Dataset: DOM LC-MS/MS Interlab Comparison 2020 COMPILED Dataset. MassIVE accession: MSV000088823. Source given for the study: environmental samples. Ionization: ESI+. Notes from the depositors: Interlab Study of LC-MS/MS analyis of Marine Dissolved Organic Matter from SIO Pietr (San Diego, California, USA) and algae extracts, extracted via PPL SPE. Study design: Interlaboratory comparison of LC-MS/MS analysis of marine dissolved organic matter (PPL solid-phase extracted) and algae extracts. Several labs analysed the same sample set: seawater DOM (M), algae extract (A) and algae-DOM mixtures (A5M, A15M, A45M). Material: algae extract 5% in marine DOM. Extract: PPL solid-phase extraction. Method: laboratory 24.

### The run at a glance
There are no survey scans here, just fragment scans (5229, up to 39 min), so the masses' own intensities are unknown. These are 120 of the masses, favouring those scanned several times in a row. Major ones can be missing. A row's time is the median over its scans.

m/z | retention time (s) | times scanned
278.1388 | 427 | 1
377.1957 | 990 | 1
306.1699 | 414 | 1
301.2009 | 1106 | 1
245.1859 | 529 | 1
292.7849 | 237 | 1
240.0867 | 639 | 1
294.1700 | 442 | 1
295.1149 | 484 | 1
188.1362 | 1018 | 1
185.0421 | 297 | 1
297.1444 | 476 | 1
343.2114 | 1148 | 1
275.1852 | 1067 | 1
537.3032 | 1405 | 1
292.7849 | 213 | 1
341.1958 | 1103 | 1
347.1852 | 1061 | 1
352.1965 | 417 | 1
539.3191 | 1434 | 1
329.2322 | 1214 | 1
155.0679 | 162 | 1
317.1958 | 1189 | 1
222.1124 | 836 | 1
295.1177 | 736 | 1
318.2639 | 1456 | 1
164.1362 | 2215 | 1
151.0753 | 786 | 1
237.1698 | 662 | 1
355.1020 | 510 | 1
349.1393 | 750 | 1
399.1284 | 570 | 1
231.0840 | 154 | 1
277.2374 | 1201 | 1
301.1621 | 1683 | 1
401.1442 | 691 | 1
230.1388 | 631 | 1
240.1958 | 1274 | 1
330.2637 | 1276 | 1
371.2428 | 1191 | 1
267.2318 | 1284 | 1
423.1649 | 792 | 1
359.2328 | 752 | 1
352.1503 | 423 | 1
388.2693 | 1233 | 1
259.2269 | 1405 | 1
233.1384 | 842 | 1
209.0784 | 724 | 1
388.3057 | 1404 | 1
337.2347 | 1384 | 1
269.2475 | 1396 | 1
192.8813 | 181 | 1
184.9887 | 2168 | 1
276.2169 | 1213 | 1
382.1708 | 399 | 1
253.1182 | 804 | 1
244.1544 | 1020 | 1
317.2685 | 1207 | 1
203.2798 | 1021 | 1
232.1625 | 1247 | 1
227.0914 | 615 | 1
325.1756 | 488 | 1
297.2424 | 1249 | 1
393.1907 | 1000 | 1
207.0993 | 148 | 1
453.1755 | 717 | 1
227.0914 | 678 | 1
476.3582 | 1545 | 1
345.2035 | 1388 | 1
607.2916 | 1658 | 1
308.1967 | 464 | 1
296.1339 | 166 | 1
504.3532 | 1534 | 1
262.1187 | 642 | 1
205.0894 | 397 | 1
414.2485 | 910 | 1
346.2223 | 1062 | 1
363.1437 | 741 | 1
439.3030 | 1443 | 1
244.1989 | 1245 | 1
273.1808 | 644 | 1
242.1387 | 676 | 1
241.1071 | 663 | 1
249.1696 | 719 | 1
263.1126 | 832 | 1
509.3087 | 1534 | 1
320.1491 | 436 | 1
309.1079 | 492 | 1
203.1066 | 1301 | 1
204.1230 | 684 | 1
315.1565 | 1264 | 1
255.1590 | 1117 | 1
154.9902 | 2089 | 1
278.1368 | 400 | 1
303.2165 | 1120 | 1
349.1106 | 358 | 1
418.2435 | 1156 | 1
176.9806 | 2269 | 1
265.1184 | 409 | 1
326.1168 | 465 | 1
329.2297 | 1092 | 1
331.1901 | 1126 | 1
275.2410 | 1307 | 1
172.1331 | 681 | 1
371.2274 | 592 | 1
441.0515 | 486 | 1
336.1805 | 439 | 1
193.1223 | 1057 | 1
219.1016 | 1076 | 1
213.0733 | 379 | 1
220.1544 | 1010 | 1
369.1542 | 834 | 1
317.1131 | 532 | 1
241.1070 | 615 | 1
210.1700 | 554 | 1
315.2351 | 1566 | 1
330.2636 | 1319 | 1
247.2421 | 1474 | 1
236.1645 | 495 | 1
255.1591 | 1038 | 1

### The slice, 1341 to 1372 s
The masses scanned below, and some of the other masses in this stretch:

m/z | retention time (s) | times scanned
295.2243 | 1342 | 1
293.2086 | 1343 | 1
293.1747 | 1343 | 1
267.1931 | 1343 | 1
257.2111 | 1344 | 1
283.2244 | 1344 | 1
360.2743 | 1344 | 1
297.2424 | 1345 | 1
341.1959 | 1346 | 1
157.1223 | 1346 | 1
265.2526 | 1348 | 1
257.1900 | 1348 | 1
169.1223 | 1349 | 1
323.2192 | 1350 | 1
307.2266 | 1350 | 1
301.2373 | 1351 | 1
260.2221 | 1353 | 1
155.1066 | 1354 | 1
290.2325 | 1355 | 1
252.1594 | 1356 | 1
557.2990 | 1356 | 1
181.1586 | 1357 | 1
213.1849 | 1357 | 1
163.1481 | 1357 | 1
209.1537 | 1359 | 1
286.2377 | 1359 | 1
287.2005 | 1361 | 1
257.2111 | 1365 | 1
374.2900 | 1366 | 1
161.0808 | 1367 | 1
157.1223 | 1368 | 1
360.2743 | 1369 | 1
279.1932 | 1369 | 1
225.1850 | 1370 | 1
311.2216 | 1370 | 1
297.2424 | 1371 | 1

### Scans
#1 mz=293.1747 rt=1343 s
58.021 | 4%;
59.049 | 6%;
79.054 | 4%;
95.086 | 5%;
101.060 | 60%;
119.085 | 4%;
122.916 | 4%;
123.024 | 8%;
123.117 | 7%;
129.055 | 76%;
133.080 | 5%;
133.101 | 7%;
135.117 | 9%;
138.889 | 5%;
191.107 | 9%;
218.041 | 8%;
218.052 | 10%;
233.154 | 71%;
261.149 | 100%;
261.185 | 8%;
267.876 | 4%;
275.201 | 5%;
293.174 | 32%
Ion C17H25O4+, likely [M+H]+ of C17H24O4; structure open. Confidence 0.97.
Structure candidates for C17H24O4 [M+H]+, most likely first: COC(=O)CCCC(=O)c1cc(C(C)C)c(OC)cc1C (0.11); methyl 5-(4-ethoxy-2,3,6-trimethylphenyl)-5-oxopentanoate, CCOc1cc(C)c(C(=O)CCCC(=O)OC)c(C)c1C (0.06); none of these (0.83)
Peaks: m/z 293.174 C17H25O4+ (precursor); m/z 261.149 C16H21O3+; m/z 233.154 C15H21O2+; m/z 191.107 C12H15O2+; m/z 135.117 C10H15+; m/z 133.101 C10H13+; m/z 129.055 C6H9O3+; m/z 123.117 C9H15+; m/z 119.085 C9H11+; m/z 101.060 C5H9O2+; m/z 95.086 C7H11+; m/z 59.049 C3H7O+

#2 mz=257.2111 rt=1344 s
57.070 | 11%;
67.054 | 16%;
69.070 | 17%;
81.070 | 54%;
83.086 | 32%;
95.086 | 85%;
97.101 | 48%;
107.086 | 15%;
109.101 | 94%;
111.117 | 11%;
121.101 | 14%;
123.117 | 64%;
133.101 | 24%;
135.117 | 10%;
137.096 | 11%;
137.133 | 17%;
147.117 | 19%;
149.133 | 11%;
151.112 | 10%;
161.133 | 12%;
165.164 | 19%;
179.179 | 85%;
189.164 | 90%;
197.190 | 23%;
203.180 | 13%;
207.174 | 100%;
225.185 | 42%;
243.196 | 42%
The ion is C15H29O3+. Confidence 1.00.
Peaks: m/z 243.196 C14H27O3+; m/z 225.185 C14H25O2+; m/z 207.174 C14H23O+; m/z 203.180 C15H23+; m/z 197.190 C13H25O+; m/z 189.164 C14H21+; m/z 179.179 C13H23+; m/z 165.164 C12H21+; m/z 161.133 C12H17+; m/z 137.133 C10H17+; m/z 137.096 C9H13O+; m/z 135.117 C10H15+; m/z 133.101 C10H13+; m/z 123.117 C9H15+; m/z 121.101 C9H13+; m/z 111.117 C8H15+; m/z 109.101 C8H13+; m/z 107.086 C8H11+; m/z 97.101 C7H13+; m/z 95.086 C7H11+; m/z 83.086 C6H11+; m/z 81.070 C6H9+; m/z 69.070 C5H9+; m/z 67.054 C5H7+; m/z 57.070 C4H9+

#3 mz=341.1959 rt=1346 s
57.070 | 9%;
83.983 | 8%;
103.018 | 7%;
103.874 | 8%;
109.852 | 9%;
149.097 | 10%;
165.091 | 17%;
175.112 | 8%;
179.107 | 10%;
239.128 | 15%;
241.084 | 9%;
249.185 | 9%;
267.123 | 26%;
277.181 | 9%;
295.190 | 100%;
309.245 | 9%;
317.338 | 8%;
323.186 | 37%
Ion C18H29O6+, likely [M+H]+ of C18H28O6; structure open. Confidence 0.74.
Peaks: m/z 323.186 C18H27O5+; m/z 295.190 C17H27O4+; m/z 277.181 C17H25O3+; m/z 267.123 C14H19O5+; m/z 249.185 C16H25O2+; m/z 239.128 C13H19O4+; m/z 179.107 C11H15O2+; m/z 175.112 C12H15O+; m/z 165.091 C10H13O2+; m/z 149.097 C10H13O+; m/z 57.070 C4H9+

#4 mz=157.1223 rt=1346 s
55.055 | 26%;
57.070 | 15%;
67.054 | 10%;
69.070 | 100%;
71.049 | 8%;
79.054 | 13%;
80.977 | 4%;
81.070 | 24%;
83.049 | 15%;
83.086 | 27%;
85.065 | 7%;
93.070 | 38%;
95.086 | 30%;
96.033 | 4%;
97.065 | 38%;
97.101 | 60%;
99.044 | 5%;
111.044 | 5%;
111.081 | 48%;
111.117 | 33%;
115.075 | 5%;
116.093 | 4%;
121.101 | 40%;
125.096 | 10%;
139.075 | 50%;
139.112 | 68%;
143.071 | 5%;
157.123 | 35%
Ion C9H17O2+, likely [M+H]+ of C9H16O2; structure open. Confidence 0.92.
Structure candidates for C9H16O2 [M+H]+, most likely first: Delta-nonalactone, CCCCC1CCCC(=O)O1 (0.10); Allyl hexanoate, C=CCOC(=O)CCCCC (0.08); Hept-trans-2-en-1-yl acetate, CCCCC=CCOC(C)=O (0.06); 8-ethyloxocan-2-one, CCC1CCCCCC(=O)O1 (0.06); -Nonanolactone, CCCCCC1CCC(=O)O1 (0.05); none of these (0.65)
Peaks: m/z 157.123 C9H17O2+ (precursor); m/z 139.112 C9H15O+; m/z 125.096 C8H13O+; m/z 121.101 C9H13+; m/z 115.075 C6H11O2+; m/z 111.117 C8H15+; m/z 111.081 C7H11O+; m/z 99.044 C5H7O2+; m/z 97.101 C7H13+; m/z 97.065 C6H9O+; m/z 95.086 C7H11+; m/z 93.070 C7H9+; m/z 85.065 C5H9O+; m/z 83.086 C6H11+; m/z 83.049 C5H7O+; m/z 81.070 C6H9+; m/z 79.054 C6H7+; m/z 71.049 C4H7O+; m/z 69.070 C5H9+; m/z 67.054 C5H7+; m/z 57.070 C4H9+; m/z 55.055 C4H7+

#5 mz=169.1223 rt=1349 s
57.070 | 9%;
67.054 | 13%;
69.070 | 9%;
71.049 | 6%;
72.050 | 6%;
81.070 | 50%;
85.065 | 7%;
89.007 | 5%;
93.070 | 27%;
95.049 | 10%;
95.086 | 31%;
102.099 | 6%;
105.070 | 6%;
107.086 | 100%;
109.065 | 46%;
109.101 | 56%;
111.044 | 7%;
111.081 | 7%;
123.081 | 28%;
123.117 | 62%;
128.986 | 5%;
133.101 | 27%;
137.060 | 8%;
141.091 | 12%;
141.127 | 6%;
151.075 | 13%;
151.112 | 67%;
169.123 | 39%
Ion C10H17O2+, likely [M+H]+ of C10H16O2; structure open. Confidence 0.95.
Peaks: m/z 169.123 C10H17O2+ (precursor); m/z 151.112 C10H15O+; m/z 141.127 C9H17O+; m/z 141.091 C8H13O2+; m/z 133.101 C10H13+; m/z 123.117 C9H15+; m/z 123.081 C8H11O+; m/z 111.081 C7H11O+; m/z 111.044 C6H7O2+; m/z 109.101 C8H13+; m/z 109.065 C7H9O+; m/z 107.086 C8H11+; m/z 105.070 C8H9+; m/z 95.086 C7H11+; m/z 95.049 C6H7O+; m/z 93.070 C7H9+; m/z 85.065 C5H9O+; m/z 81.070 C6H9+; m/z 71.049 C4H7O+; m/z 69.070 C5H9+; m/z 67.054 C5H7+; m/z 57.070 C4H9+

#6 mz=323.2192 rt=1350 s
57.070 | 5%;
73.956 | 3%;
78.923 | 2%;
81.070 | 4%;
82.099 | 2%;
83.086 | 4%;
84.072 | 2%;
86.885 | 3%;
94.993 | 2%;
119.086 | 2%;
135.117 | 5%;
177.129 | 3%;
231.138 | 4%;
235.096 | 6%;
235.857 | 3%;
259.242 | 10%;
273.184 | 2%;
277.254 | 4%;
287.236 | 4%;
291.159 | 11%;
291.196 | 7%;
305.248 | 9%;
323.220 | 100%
The ion is C17H32NaO4+. Another ion of the same compound would help confirm this.

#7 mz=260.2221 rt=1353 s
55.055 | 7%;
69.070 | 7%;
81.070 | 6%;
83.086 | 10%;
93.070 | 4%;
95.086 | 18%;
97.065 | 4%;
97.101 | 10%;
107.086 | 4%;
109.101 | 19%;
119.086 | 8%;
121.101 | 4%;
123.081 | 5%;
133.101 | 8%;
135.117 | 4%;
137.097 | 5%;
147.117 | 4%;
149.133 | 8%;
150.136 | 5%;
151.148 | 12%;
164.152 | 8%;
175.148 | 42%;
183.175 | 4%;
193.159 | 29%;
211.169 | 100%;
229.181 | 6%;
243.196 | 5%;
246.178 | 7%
The ion is C14H30NO3+. Confidence 1.00.
Peaks: m/z 243.196 C14H27O3+; m/z 229.181 C13H25O3+; m/z 211.169 C13H23O2+; m/z 193.159 C13H21O+; m/z 175.148 C13H19+; m/z 151.148 C11H19+; m/z 149.133 C11H17+; m/z 147.117 C11H15+; m/z 137.097 C9H13O+; m/z 135.117 C10H15+; m/z 133.101 C10H13+; m/z 123.081 C8H11O+; m/z 119.086 C9H11+; m/z 109.101 C8H13+; m/z 97.101 C7H13+; m/z 95.086 C7H11+; m/z 83.086 C6H11+; m/z 81.070 C6H9+; m/z 69.070 C5H9+; m/z 55.055 C4H7+

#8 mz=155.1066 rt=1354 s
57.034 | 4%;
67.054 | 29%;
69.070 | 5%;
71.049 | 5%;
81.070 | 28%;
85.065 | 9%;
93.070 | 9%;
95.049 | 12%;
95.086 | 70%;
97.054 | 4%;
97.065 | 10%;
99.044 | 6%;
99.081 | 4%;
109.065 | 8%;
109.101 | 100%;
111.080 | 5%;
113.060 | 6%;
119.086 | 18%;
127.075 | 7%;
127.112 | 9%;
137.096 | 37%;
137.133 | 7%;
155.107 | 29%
Ion C9H15O2+, likely [M+H]+ of C9H14O2; structure open. Confidence 0.82.
Structure candidates for C9H14O2 [M+H]+, most likely first: 5-pent-1-enyloxolan-2-one, CCCC=CC1CCC(=O)O1 (0.18); none of these (0.82)
Peaks: m/z 155.107 C9H15O2+ (precursor); m/z 137.096 C9H13O+; m/z 127.112 C8H15O+; m/z 127.075 C7H11O2+; m/z 119.086 C9H11+; m/z 113.060 C6H9O2+; m/z 111.080 C7H11O+; m/z 109.101 C8H13+; m/z 109.065 C7H9O+; m/z 99.044 C5H7O2+; m/z 97.065 C6H9O+; m/z 95.086 C7H11+; m/z 95.049 C6H7O+; m/z 93.070 C7H9+; m/z 85.065 C5H9O+; m/z 81.070 C6H9+; m/z 71.049 C4H7O+; m/z 69.070 C5H9+; m/z 67.054 C5H7+; m/z 57.034 C3H5O+

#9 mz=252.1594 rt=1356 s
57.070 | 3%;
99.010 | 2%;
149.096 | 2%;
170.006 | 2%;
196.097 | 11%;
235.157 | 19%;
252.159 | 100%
[M+H]+ of C14H21NO3, probably 2,6-Di-tert-butyl-4-nitrophenol, CC(C)(C)c1cc([N+](=O)[O-])cc(C(C)(C)C)c1O. Confidence 0.79. Likely class: Benzene and substituted derivatives.
Structure candidates for C14H21NO3 [M+H]+, most likely first: 2,6-Di-tert-butyl-4-nitrophenol, CC(C)(C)c1cc([N+](=O)[O-])cc(C(C)(C)C)c1O (0.79); 3,5-ditert-butyl-4-nitrophenol, CC(C)(C)c1cc(O)cc(C(C)(C)C)c1[N+](=O)[O-] (0.03); none of these (0.18)
Peaks: m/z 252.159 C14H22NO3+ (precursor); m/z 235.157 C14H21NO2+•; m/z 196.097 C10H14NO3+ (*c1cc([N+](=O)[O-])cc(C(C)(C)C)c1O); m/z 149.096 C10H13O+; m/z 57.070 C4H9+ (*C(C)(C)C)

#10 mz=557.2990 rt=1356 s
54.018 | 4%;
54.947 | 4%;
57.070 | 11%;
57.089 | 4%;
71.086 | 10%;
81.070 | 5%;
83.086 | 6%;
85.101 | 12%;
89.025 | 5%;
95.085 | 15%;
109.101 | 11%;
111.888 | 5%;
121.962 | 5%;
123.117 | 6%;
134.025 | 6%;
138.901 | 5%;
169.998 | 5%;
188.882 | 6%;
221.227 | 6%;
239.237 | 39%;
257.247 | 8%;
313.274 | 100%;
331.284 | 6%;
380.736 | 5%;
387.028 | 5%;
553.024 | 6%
Likely the lipid SQMG 16:0 (C25H48O11S, [M+H]+). Confidence 0.72.
Peaks: m/z 331.284 C19H39O4+; m/z 313.274 C19H37O3+; m/z 257.247 C16H33O2+; m/z 239.237 C16H31O+; m/z 221.227 C16H29+; m/z 123.117 C9H15+; m/z 109.101 C8H13+; m/z 95.085 C7H11+; m/z 85.101 C6H13+; m/z 83.086 C6H11+; m/z 81.070 C6H9+; m/z 71.086 C5H11+; m/z 57.070 C4H9+

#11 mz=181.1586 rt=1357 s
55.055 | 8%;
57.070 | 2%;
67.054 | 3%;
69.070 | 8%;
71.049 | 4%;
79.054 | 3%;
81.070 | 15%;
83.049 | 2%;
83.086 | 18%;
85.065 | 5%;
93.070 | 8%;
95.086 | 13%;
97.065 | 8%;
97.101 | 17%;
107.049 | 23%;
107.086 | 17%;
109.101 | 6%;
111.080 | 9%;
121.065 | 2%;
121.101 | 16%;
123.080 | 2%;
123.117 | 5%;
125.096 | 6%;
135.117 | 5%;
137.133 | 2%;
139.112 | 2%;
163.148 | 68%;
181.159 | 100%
The ion is C12H21O+. Confidence 1.00.
Peaks: m/z 181.159 C12H21O+ (precursor); m/z 163.148 C12H19+; m/z 135.117 C10H15+; m/z 125.096 C8H13O+; m/z 123.117 C9H15+; m/z 121.101 C9H13+; m/z 111.080 C7H11O+; m/z 109.101 C8H13+; m/z 107.086 C8H11+; m/z 97.101 C7H13+; m/z 97.065 C6H9O+; m/z 95.086 C7H11+; m/z 93.070 C7H9+; m/z 85.065 C5H9O+; m/z 83.086 C6H11+; m/z 81.070 C6H9+; m/z 79.054 C6H7+; m/z 71.049 C4H7O+; m/z 69.070 C5H9+; m/z 67.054 C5H7+; m/z 55.055 C4H7+

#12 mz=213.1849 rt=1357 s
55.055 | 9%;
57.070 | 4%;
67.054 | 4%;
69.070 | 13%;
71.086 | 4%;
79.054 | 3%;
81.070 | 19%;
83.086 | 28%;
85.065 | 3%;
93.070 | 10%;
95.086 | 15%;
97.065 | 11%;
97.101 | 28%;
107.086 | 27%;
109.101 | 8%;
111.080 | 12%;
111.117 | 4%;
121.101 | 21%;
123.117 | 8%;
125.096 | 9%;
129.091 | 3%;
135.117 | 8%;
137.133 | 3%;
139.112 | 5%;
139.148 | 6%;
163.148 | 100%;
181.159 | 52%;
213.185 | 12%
The ion is C13H25O2+. Confidence 1.00.
Structure candidates for C13H26O3 [M+H-H2O]+, most likely first: methyl 5-hydroxydodecanoate, CCCCCCCC(O)CCCC(=O)OC (0.07); methyl 10-hydroxydodecanoate, CCC(O)CCCCCCCCC(=O)OC (0.05); methyl 4-hydroxydodecanoate, CCCCCCCCC(O)CCC(=O)OC (0.03); none of these (0.85)
Peaks: m/z 213.185 C13H25O2+ (precursor); m/z 181.159 C12H21O+; m/z 163.148 C12H19+; m/z 139.148 C10H19+; m/z 139.112 C9H15O+; m/z 135.117 C10H15+; m/z 125.096 C8H13O+; m/z 123.117 C9H15+; m/z 111.117 C8H15+; m/z 111.080 C7H11O+; m/z 109.101 C8H13+; m/z 107.086 C8H11+; m/z 97.101 C7H13+; m/z 97.065 C6H9O+; m/z 95.086 C7H11+; m/z 93.070 C7H9+; m/z 83.086 C6H11+; m/z 81.070 C6H9+; m/z 69.070 C5H9+; m/z 67.054 C5H7+; m/z 57.070 C4H9+; m/z 55.055 C4H7+

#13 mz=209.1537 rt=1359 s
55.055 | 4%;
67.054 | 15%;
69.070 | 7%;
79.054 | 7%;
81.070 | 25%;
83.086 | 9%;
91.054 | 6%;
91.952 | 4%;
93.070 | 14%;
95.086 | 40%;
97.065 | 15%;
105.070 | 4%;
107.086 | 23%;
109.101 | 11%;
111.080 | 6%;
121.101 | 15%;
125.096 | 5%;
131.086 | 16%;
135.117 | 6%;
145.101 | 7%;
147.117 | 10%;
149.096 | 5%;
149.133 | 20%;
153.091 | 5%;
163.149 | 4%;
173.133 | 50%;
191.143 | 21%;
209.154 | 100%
The ion is C13H21O2+. Confidence 1.00.
Peaks: m/z 209.154 C13H21O2+ (precursor); m/z 191.143 C13H19O+; m/z 173.133 C13H17+; m/z 163.149 C12H19+; m/z 153.091 C9H13O2+; m/z 149.133 C11H17+; m/z 149.096 C10H13O+; m/z 147.117 C11H15+; m/z 145.101 C11H13+; m/z 135.117 C10H15+; m/z 131.086 C10H11+; m/z 125.096 C8H13O+; m/z 121.101 C9H13+; m/z 111.080 C7H11O+; m/z 109.101 C8H13+; m/z 107.086 C8H11+; m/z 105.070 C8H9+; m/z 97.065 C6H9O+; m/z 95.086 C7H11+; m/z 93.070 C7H9+; m/z 91.054 C7H7+; m/z 83.086 C6H11+; m/z 81.070 C6H9+; m/z 79.054 C6H7+; m/z 69.070 C5H9+; m/z 67.054 C5H7+; m/z 55.055 C4H7+

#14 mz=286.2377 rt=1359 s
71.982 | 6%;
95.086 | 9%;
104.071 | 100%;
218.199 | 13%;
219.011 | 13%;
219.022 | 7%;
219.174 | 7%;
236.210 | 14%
The ion is C16H32NO3+. Confidence 0.99.
Peaks: m/z 219.174 C15H23O+; m/z 104.071 C4H10NO2+; m/z 95.086 C7H11+

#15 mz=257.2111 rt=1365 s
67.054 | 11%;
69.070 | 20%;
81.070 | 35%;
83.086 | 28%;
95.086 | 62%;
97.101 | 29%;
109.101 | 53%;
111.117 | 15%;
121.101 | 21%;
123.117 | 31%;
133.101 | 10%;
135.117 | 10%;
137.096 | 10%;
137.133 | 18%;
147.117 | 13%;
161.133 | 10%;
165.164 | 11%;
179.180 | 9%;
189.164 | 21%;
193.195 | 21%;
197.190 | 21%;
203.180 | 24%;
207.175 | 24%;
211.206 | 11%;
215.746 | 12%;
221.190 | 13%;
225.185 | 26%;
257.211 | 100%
Ion C15H29O3+, likely [M+H]+ of C15H28O3; structure open. Confidence 0.95.
Peaks: m/z 257.211 C15H29O3+ (precursor); m/z 225.185 C14H25O2+; m/z 221.190 C15H25O+; m/z 211.206 C14H27O+; m/z 207.175 C14H23O+; m/z 203.180 C15H23+; m/z 197.190 C13H25O+; m/z 193.195 C14H25+; m/z 189.164 C14H21+; m/z 179.180 C13H23+; m/z 165.164 C12H21+; m/z 161.133 C12H17+; m/z 137.133 C10H17+; m/z 137.096 C9H13O+; m/z 135.117 C10H15+; m/z 133.101 C10H13+; m/z 123.117 C9H15+; m/z 121.101 C9H13+; m/z 111.117 C8H15+; m/z 109.101 C8H13+; m/z 97.101 C7H13+; m/z 95.086 C7H11+; m/z 83.086 C6H11+; m/z 81.070 C6H9+; m/z 69.070 C5H9+; m/z 67.054 C5H7+

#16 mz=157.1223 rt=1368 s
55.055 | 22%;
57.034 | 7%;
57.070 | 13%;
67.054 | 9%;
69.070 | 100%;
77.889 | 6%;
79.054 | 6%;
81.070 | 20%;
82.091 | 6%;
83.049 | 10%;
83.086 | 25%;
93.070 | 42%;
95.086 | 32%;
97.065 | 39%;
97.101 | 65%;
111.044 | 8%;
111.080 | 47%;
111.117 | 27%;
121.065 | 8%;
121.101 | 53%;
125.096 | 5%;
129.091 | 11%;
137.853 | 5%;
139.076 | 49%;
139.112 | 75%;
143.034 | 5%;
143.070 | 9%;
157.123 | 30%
Ion C9H17O2+, likely [M+H]+ of C9H16O2; structure open. Confidence 0.94.
Structure candidates for C9H16O2 [M+H]+, most likely first: Hept-trans-2-en-1-yl acetate, CCCCC=CCOC(C)=O (0.03); hex-2-en-1-yl propanoate, CCCC=CCOC(=O)CC (0.03); Delta-nonalactone, CCCCC1CCCC(=O)O1 (0.03); Allyl hexanoate, C=CCOC(=O)CCCCC (0.03); none of these (0.88)
Peaks: m/z 157.123 C9H17O2+ (precursor); m/z 139.112 C9H15O+; m/z 129.091 C7H13O2+; m/z 125.096 C8H13O+; m/z 121.101 C9H13+; m/z 111.117 C8H15+; m/z 111.080 C7H11O+; m/z 97.101 C7H13+; m/z 97.065 C6H9O+; m/z 95.086 C7H11+; m/z 93.070 C7H9+; m/z 83.086 C6H11+; m/z 83.049 C5H7O+; m/z 81.070 C6H9+; m/z 79.054 C6H7+; m/z 69.070 C5H9+; m/z 67.054 C5H7+; m/z 57.070 C4H9+; m/z 57.034 C3H5O+; m/z 55.055 C4H7+

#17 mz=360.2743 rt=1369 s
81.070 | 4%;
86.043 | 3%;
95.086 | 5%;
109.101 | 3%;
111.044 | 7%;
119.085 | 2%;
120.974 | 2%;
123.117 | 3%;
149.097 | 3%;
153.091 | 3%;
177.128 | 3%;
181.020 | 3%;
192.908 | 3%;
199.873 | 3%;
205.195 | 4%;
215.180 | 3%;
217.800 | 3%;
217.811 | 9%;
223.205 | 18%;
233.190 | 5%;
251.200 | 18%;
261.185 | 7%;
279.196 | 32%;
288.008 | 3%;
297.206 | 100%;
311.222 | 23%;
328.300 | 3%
Ion C19H38NO5+, likely [M+NH4]+ of C19H34O5; structure open. Confidence 0.93.
Peaks: m/z 311.222 C18H31O4+; m/z 297.206 C17H29O4+; m/z 279.196 C17H27O3+; m/z 261.185 C17H25O2+; m/z 251.200 C16H27O2+; m/z 233.190 C16H25O+; m/z 223.205 C15H27O+; m/z 111.044 C6H7O2+; m/z 95.086 C7H11+

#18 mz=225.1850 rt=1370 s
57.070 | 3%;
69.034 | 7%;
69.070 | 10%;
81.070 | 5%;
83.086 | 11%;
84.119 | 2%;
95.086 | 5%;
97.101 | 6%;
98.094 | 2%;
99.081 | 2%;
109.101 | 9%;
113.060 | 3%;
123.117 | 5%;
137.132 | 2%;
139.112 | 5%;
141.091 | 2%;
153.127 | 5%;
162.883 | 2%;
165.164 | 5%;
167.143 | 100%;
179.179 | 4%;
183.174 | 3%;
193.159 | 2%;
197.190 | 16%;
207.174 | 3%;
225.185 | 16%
The ion is C14H25O2+. Confidence 0.99.
Peaks: m/z 225.185 C14H25O2+ (precursor); m/z 197.190 C13H25O+; m/z 167.143 C11H19O+; m/z 165.164 C12H21+; m/z 153.127 C10H17O+; m/z 139.112 C9H15O+; m/z 123.117 C9H15+; m/z 109.101 C8H13+; m/z 97.101 C7H13+; m/z 95.086 C7H11+; m/z 83.086 C6H11+; m/z 81.070 C6H9+; m/z 69.070 C5H9+; m/z 69.034 C4H5O+

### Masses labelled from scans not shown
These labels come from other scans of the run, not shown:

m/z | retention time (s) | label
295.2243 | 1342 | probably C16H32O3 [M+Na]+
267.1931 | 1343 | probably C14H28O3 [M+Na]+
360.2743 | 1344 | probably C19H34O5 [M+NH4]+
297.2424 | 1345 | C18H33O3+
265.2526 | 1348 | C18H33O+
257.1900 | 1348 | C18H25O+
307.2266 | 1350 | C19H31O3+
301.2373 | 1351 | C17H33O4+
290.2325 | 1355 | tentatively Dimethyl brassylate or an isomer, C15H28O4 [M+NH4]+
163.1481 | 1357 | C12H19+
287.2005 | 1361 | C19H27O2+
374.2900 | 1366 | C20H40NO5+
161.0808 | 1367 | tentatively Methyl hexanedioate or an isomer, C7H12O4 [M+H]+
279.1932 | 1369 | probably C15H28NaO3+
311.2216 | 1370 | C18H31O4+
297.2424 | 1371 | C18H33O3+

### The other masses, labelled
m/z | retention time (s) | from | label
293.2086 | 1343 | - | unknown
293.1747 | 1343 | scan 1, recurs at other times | probably C17H24O4 [M+H]+ (perhaps background, or a peak's tail)
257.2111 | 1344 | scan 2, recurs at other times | C15H29O3+ (perhaps background, or a peak's tail)
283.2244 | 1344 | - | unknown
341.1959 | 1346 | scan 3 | probably C18H28O6 [M+H]+
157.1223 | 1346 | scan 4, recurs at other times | probably C9H16O2 [M+H]+ (perhaps background, or a peak's tail)
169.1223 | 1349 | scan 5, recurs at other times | probably C10H16O2 [M+H]+ (perhaps background, or a peak's tail)
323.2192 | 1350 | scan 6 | probably C17H32NaO4+
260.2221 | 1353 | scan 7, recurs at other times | C14H30NO3+ (perhaps background, or a peak's tail)
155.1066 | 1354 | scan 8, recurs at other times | probably C9H14O2 [M+H]+ (perhaps background, or a peak's tail)
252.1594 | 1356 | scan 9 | likely 2,6-Di-tert-butyl-4-nitrophenol, C14H21NO3 [M+H]+, usually a lab contaminant
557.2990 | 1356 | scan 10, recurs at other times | likely SQMG 16:0, C25H48O11S [M+H]+ (perhaps background, or a peak's tail)
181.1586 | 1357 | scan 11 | C12H21O+
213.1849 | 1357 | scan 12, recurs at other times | C13H25O2+ (perhaps background, or a peak's tail)
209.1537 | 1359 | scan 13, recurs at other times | C13H21O2+ (perhaps background, or a peak's tail)
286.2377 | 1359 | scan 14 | C16H32NO3+
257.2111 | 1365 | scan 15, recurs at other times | probably C15H28O3 [M+H]+ (perhaps background, or a peak's tail)
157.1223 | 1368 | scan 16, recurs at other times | probably C9H16O2 [M+H]+ (perhaps background, or a peak's tail)
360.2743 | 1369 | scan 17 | probably C19H34O5 [M+NH4]+
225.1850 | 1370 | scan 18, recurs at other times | C14H25O2+ (perhaps background, or a peak's tail)